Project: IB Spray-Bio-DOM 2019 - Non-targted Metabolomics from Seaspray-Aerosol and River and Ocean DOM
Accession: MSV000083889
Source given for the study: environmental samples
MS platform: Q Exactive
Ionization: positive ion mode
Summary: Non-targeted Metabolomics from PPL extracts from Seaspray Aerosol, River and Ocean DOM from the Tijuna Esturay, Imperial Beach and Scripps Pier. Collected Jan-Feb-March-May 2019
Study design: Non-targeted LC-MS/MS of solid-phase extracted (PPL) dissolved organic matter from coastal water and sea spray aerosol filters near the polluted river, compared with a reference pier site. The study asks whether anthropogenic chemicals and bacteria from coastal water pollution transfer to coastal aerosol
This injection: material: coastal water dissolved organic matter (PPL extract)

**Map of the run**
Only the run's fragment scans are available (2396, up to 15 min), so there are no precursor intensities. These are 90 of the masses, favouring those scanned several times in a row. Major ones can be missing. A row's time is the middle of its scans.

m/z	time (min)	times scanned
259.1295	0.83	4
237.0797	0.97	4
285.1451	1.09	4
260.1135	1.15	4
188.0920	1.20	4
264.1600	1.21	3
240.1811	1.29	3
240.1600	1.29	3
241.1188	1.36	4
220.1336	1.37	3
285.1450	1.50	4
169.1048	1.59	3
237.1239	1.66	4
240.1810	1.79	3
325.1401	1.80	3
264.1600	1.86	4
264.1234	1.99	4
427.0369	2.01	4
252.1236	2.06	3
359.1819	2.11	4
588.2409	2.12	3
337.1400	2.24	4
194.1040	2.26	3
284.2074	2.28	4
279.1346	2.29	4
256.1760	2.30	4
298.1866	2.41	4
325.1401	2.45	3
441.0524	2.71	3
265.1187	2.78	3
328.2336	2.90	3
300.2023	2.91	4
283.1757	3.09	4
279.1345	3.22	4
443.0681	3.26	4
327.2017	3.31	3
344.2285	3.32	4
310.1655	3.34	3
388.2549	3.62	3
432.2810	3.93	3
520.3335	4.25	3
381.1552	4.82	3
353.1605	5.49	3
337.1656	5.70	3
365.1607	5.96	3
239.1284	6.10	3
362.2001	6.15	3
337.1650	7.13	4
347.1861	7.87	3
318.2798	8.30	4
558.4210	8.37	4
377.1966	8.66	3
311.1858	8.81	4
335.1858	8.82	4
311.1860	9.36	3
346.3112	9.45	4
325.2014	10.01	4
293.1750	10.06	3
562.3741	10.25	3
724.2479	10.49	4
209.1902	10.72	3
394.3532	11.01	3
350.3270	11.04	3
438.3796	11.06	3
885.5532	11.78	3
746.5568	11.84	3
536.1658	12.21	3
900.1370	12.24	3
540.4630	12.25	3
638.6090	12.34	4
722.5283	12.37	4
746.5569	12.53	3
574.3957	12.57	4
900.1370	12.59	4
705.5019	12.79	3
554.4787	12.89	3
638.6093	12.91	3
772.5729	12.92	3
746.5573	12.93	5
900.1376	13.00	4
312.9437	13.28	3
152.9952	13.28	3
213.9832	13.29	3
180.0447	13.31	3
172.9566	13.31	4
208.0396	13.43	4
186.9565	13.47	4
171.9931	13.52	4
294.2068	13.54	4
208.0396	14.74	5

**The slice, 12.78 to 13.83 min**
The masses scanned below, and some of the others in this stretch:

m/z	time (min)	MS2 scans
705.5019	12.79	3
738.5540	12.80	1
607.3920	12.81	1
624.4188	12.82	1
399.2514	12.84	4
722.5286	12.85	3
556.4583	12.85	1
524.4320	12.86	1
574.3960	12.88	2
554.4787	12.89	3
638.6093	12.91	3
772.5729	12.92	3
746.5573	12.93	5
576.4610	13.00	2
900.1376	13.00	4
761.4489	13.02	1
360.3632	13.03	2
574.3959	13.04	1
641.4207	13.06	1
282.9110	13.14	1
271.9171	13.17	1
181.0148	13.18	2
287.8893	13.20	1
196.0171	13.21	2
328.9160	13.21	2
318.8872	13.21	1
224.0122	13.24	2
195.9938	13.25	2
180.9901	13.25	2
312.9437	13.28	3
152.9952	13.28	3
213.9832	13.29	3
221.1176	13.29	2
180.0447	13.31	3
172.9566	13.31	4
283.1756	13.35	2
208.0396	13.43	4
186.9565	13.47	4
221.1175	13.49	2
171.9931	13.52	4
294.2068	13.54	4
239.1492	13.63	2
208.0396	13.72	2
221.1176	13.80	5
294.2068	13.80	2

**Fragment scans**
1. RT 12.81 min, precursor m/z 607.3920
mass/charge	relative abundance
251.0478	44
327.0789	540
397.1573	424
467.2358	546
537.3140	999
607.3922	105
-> C38H56O4P+; most likely C38H55O4P as [M+H]+. No structure assigned. (p = 0.96). Class: Organic phosphoric acids and derivatives.
Peaks:
607.3922 C38H56O4P+ (precursor)
537.3140 C33H46O4P+ loss of C5H10
467.2358 C28H36O4P+ loss of C10H20
397.1573 C23H26O4P+
327.0789 C18H16O4P+
251.0478 C12H12O4P+
Possible structures for C38H55O4P [M+H]+ (probability):
CCC(C)(C)c1ccc(OP(=O)(Oc2ccccc2)Oc2ccc(C(C)(C)CC)cc2C(C)(C)CC)c(C(C)(C)CC)c1 (in silico) (0.11)
CCC(C)(C)c1ccc(OP(=O)(Oc2ccc(C(C)(C)CC)cc2)Oc2ccc(C(C)(C)CC)cc2C(C)(C)CC)cc1 (in silico) (0.05)
none of these (0.84)

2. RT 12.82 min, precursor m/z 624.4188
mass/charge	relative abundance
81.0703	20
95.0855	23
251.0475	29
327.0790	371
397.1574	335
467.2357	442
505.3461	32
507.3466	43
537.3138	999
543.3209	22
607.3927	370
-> Appears at about the same time as scan 1, and together they fit one molecule, C38H55O4P, as [M+H]+ there and [M+NH4]+ here. So this ion is probably C38H59NO4P+.
Peaks:
607.3927 C38H56O4P+ loss of NH3
537.3138 C33H46O4P+ loss of C5H13N
467.2357 C28H36O4P+ loss of C10H23N
397.1574 C23H26O4P+
327.0790 C18H16O4P+
Possible structures for C38H55O4P [M+NH4]+ (probability):
CCC(C)(C)c1ccc(OP(=O)(Oc2ccccc2)Oc2ccc(C(C)(C)CC)cc2C(C)(C)CC)c(C(C)(C)CC)c1 (in silico) (0.12)
CCC(C)(C)c1ccc(OP(=O)(Oc2ccc(C(C)(C)CC)cc2)Oc2ccc(C(C)(C)CC)cc2C(C)(C)CC)cc1 (in silico) (0.03)
none of these (0.85)

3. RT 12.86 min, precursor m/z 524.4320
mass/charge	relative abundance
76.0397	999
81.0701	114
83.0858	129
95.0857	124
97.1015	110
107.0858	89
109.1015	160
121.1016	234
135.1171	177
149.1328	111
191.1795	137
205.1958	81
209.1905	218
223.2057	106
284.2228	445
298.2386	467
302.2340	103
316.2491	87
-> The ion is C31H58NO5+. (p = 1.00). Class: Carboxylic acids and derivatives.
Peaks:
316.2491 C17H34NO4+
302.2340 C16H32NO4+
298.2386 C17H32NO3+
284.2228 C16H30NO3+
223.2057 C15H27O+
209.1905 C14H25O+
205.1958 C15H25+
191.1795 C14H23+
149.1328 C11H17+
135.1171 C10H15+
121.1016 C9H13+
109.1015 C8H13+
107.0858 C8H11+
97.1015 C7H13+
95.0857 C7H11+
83.0858 C6H11+
81.0701 C6H9+
76.0397 C2H6NO2+

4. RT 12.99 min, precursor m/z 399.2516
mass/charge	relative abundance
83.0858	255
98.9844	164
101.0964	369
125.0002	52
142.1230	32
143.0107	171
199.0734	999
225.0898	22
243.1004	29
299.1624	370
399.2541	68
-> [M+H]+ of Tri(butoxyethyl)phosphate (C18H39O7P); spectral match. CCCCOCCOP(=O)(OCCOCCCC)OCCOCCCC.
Peaks:
399.2541 C18H40O7P+ (precursor)
299.1624 C12H28O6P+ (*OP(=O)(OCCOCCCC)OCCOCCCC)
243.1004 C8H20O6P+ loss of C10H20O
225.0898 C8H18O5P+ loss of C10H22O2
199.0734 C6H16O5P+
143.0107 C2H8O5P+
125.0002 C2H6O4P+
101.0964 C6H13O+ (*CCOCCCC)
98.9844 H4O4P+
83.0858 C6H11+

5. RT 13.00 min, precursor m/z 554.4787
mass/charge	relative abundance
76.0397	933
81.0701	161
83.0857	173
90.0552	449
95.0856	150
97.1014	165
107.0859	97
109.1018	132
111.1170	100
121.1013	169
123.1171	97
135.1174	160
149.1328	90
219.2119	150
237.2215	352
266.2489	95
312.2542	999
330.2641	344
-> The ion is C33H64NO5+. (p = 1.00). Class: Carboxylic acids and derivatives.
Peaks:
330.2641 C18H36NO4+
312.2542 C18H34NO3+
266.2489 C17H32NO+
237.2215 C16H29O+
219.2119 C16H27+
149.1328 C11H17+
135.1174 C10H15+
123.1171 C9H15+
121.1013 C9H13+
111.1170 C8H15+
109.1018 C8H13+
107.0859 C8H11+
97.1014 C7H13+
95.0856 C7H11+
90.0552 C3H8NO2+
83.0857 C6H11+
81.0701 C6H9+
76.0397 C2H6NO2+

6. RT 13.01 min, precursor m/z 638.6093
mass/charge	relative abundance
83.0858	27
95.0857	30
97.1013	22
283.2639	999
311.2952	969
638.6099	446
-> The ion is C40H80NO4+. (p = 0.95).
Peaks:
638.6099 C40H80NO4+ (precursor)
311.2952 C20H39O2+
283.2639 C18H35O2+

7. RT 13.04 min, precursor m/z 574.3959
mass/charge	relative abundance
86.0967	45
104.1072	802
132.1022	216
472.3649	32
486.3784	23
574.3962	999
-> Formula only (level 4): ion C30H56NO9+; adduct uncertain.
Peaks:
574.3962 C30H56NO9+ (precursor)
472.3649 C26H50NO6+ loss of C4H6O3
132.1022 C6H14NO2+
104.1072 C5H14NO+
86.0967 C5H12N+

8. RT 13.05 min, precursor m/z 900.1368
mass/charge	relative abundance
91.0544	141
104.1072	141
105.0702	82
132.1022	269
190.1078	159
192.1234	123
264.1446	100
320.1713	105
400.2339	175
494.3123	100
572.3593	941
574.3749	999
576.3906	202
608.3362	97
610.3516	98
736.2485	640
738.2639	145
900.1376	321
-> Small ions: 132.1022 C6H14NO2+, 105.0702 C8H9+, 104.1072 C5H14NO+, 91.0544 C7H7+.

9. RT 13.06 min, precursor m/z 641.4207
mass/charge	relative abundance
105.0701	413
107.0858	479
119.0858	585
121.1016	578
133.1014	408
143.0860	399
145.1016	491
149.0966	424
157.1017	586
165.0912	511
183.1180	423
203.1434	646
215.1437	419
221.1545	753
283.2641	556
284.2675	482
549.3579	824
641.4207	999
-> The ion is C42H57O5+. (p = 0.95).
Peaks:
641.4207 C42H57O5+ (precursor)
549.3579 C35H49O5+ loss of C7H8
283.2641 C18H35O2+
221.1545 C14H21O2+
215.1437 C15H19O+
203.1434 C14H19O+
183.1180 C14H15+
165.0912 C10H13O2+
157.1017 C12H13+
149.0966 C10H13O+
145.1016 C11H13+
143.0860 C11H11+
133.1014 C10H13+
121.1016 C9H13+
119.0858 C9H11+
107.0858 C8H11+
105.0701 C8H9+
Possible structures for C42H58O6 [M+H-H2O]+ (probability):
Fucoxanthin, CC(=O)OC1CC(C)(C)C(=C=CC(C)=CC=CC(C)=CC=CC=C(C)C=CC=C(C)C(=O)CC23OC2(C)CC(O)CC3(C)C)C(C)(O)C1 (0.23)
none of these (0.77)

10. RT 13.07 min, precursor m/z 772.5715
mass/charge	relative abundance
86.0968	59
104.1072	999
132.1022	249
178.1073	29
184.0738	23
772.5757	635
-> Tentative composition C46H78NO8+.
Peaks:
772.5757 C46H78NO8+ (precursor)
132.1022 C6H14NO2+
104.1072 C5H14NO+
86.0968 C5H12N+

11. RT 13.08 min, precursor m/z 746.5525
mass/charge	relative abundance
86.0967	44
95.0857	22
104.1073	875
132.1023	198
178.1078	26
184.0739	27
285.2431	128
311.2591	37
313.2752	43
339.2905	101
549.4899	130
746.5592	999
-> Small ions: 132.1023 C6H14NO2+, 104.1073 C5H14NO+, 86.0967 C5H12N+. Candidate ion formulas, none certain: C37H77N3NaO10+, score 0.24; C41H81NO6PS+, score 0.10.

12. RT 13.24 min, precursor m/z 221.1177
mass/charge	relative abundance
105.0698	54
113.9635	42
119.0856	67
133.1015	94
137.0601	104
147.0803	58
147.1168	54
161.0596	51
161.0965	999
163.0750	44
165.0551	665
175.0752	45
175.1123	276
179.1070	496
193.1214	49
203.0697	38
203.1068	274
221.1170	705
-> The ion is C13H17O3+. (p = 1.00).
Peaks:
221.1170 C13H17O3+ (precursor)
203.1068 C13H15O2+ loss of H2O
179.1070 C11H15O2+ loss of C2H2O
175.1123 C12H15O+ loss of CH2O2
175.0752 C11H11O2+ loss of C2H6O
165.0551 C9H9O3+ loss of C4H8
163.0750 C10H11O2+ loss of C3H6O
161.0965 C11H13O+ loss of C2H4O2
161.0596 C10H9O2+ loss of C3H8O
147.1168 C11H15+ loss of C2H2O3
147.0803 C10H11O+ loss of C3H6O2
137.0601 C8H9O2+ loss of C5H8O
133.1015 C10H13+ loss of C3H4O3
119.0856 C9H11+ loss of C4H6O3
105.0698 C8H9+ loss of C5H8O3

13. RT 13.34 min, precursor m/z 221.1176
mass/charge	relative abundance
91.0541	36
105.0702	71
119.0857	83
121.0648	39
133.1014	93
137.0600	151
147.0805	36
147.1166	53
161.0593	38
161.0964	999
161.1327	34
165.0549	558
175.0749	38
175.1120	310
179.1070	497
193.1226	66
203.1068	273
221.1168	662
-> The ion is C13H17O3+. (p = 1.00).
Peaks:
221.1168 C13H17O3+ (precursor)
203.1068 C13H15O2+ loss of H2O
193.1226 C12H17O2+ loss of CO
179.1070 C11H15O2+ loss of C2H2O
175.1120 C12H15O+ loss of CH2O2
165.0549 C9H9O3+ loss of C4H8
161.0964 C11H13O+ loss of C2H4O2
147.1166 C11H15+ loss of C2H2O3
137.0600 C8H9O2+ loss of C5H8O
133.1014 C10H13+ loss of C3H4O3
119.0857 C9H11+ loss of C4H6O3
105.0702 C8H9+ loss of C5H8O3

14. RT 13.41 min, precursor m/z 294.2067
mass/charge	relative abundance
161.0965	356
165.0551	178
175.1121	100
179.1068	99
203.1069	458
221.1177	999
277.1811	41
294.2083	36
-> The ion is C17H28NO3+. (p = 1.00).
Peaks:
294.2083 C17H28NO3+ (precursor)
277.1811 C17H25O3+ loss of NH3
221.1177 C13H17O3+ loss of C4H11N
179.1068 C11H15O2+ loss of C6H13NO
175.1121 C12H15O+ loss of C5H13NO2
165.0551 C9H9O3+ loss of C8H19N
161.0965 C11H13O+ loss of C6H15NO2

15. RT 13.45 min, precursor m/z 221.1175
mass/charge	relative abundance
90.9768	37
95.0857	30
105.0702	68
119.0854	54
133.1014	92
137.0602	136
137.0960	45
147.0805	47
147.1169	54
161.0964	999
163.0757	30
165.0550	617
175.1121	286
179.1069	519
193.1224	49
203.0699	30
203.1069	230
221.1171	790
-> The ion is C13H17O3+. (p = 1.00).
Peaks:
221.1171 C13H17O3+ (precursor)
203.1069 C13H15O2+ loss of H2O
193.1224 C12H17O2+ loss of CO
179.1069 C11H15O2+ loss of C2H2O
175.1121 C12H15O+ loss of CH2O2
165.0550 C9H9O3+ loss of C4H8
161.0964 C11H13O+ loss of C2H4O2
147.1169 C11H15+ loss of C2H2O3
147.0805 C10H11O+ loss of C3H6O2
137.0960 C9H13O+ loss of C4H4O2
137.0602 C8H9O2+ loss of C5H8O
133.1014 C10H13+ loss of C3H4O3
119.0854 C9H11+ loss of C4H6O3
105.0702 C8H9+ loss of C5H8O3

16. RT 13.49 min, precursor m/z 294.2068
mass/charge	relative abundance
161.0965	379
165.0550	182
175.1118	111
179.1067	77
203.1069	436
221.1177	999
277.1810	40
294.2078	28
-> The ion is C17H28NO3+. (p = 1.00). Class: Benzene and substituted derivatives.
Peaks:
294.2078 C17H28NO3+ (precursor)
277.1810 C17H25O3+ loss of NH3
221.1177 C13H17O3+ loss of C4H11N
179.1067 C11H15O2+ loss of C6H13NO
175.1118 C12H15O+ loss of C5H13NO2
165.0550 C9H9O3+ loss of C8H19N
161.0965 C11H13O+ loss of C6H15NO2

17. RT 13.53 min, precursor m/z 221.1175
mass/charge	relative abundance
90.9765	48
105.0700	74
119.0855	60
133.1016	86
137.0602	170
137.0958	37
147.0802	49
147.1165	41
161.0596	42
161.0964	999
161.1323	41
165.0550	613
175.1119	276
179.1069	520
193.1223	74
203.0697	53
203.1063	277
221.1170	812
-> The ion is C13H17O3+. (p = 1.00).
Peaks:
221.1170 C13H17O3+ (precursor)
203.1063 C13H15O2+ loss of H2O
193.1223 C12H17O2+ loss of CO
179.1069 C11H15O2+ loss of C2H2O
175.1119 C12H15O+ loss of CH2O2
165.0550 C9H9O3+ loss of C4H8
161.0964 C11H13O+ loss of C2H4O2
161.0596 C10H9O2+ loss of C3H8O
147.1165 C11H15+ loss of C2H2O3
147.0802 C10H11O+ loss of C3H6O2
137.0602 C8H9O2+ loss of C5H8O
133.1016 C10H13+ loss of C3H4O3
119.0855 C9H11+ loss of C4H6O3
105.0700 C8H9+ loss of C5H8O3

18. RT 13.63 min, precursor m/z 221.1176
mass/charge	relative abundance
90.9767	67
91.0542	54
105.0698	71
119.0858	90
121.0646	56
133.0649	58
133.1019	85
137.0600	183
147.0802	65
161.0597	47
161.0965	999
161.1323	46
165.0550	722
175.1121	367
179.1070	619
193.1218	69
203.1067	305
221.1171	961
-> The ion is C13H17O3+. (p = 1.00).
Peaks:
221.1171 C13H17O3+ (precursor)
203.1067 C13H15O2+ loss of H2O
193.1218 C12H17O2+ loss of CO
179.1070 C11H15O2+ loss of C2H2O
175.1121 C12H15O+ loss of CH2O2
165.0550 C9H9O3+ loss of C4H8
161.0965 C11H13O+ loss of C2H4O2
161.0597 C10H9O2+ loss of C3H8O
147.0802 C10H11O+ loss of C3H6O2
137.0600 C8H9O2+ loss of C5H8O
133.1019 C10H13+ loss of C3H4O3
133.0649 C9H9O+ loss of C4H8O2
121.0646 C8H9O+ loss of C5H8O2
119.0858 C9H11+ loss of C4H6O3
105.0698 C8H9+ loss of C5H8O3
91.0542 C7H7+ loss of C6H10O3

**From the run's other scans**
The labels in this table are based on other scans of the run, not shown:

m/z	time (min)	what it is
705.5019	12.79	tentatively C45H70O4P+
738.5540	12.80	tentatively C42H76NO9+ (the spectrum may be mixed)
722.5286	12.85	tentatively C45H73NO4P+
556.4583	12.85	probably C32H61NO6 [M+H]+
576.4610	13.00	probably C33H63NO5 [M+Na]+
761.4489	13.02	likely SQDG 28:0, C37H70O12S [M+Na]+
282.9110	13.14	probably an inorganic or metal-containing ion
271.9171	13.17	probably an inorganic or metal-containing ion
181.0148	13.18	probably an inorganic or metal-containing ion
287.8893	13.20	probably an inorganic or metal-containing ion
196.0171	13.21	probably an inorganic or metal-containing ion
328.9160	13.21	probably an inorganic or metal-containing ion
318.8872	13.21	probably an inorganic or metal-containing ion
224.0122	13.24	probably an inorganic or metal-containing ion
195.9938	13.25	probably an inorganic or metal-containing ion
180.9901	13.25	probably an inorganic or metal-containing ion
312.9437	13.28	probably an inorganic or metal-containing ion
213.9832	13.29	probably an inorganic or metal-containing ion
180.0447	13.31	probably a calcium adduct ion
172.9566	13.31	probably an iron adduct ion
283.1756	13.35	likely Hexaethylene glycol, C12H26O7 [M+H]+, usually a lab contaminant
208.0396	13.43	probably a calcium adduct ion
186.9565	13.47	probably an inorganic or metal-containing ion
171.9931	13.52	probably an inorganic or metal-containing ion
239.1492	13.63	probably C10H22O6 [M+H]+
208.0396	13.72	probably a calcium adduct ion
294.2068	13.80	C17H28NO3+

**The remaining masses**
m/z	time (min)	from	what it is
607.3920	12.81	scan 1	probably C38H55O4P [M+H]+
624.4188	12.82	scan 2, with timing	probably [M+NH4]+ of the molecule that gives 607.3920 (C38H55O4P)
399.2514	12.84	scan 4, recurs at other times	putatively Tri(butoxyethyl)phosphate, C18H39O7P [M+H]+, usually a lab contaminant (perhaps background, or a peak's tail)
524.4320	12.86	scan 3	C31H58NO5+
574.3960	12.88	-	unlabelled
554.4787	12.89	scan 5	C33H64NO5+
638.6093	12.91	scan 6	C40H80NO4+
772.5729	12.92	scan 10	tentatively C46H78NO8+
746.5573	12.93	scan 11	unlabelled
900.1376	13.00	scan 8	unlabelled
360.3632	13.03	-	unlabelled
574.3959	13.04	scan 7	C30H56NO9+
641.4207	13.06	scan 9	C42H57O5+
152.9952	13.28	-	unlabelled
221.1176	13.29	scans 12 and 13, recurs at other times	C13H17O3+ (perhaps background, or a peak's tail)
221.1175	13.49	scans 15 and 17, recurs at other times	C13H17O3+ (perhaps background, or a peak's tail)
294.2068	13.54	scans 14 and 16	C17H28NO3+
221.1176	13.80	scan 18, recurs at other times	C13H17O3+ (perhaps background, or a peak's tail)

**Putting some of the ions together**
- At 12.81 min, 2 masses probably come from one molecule, C38H55O4P: 607.3920 [M+H]+ and 624.4188 [M+NH4]+.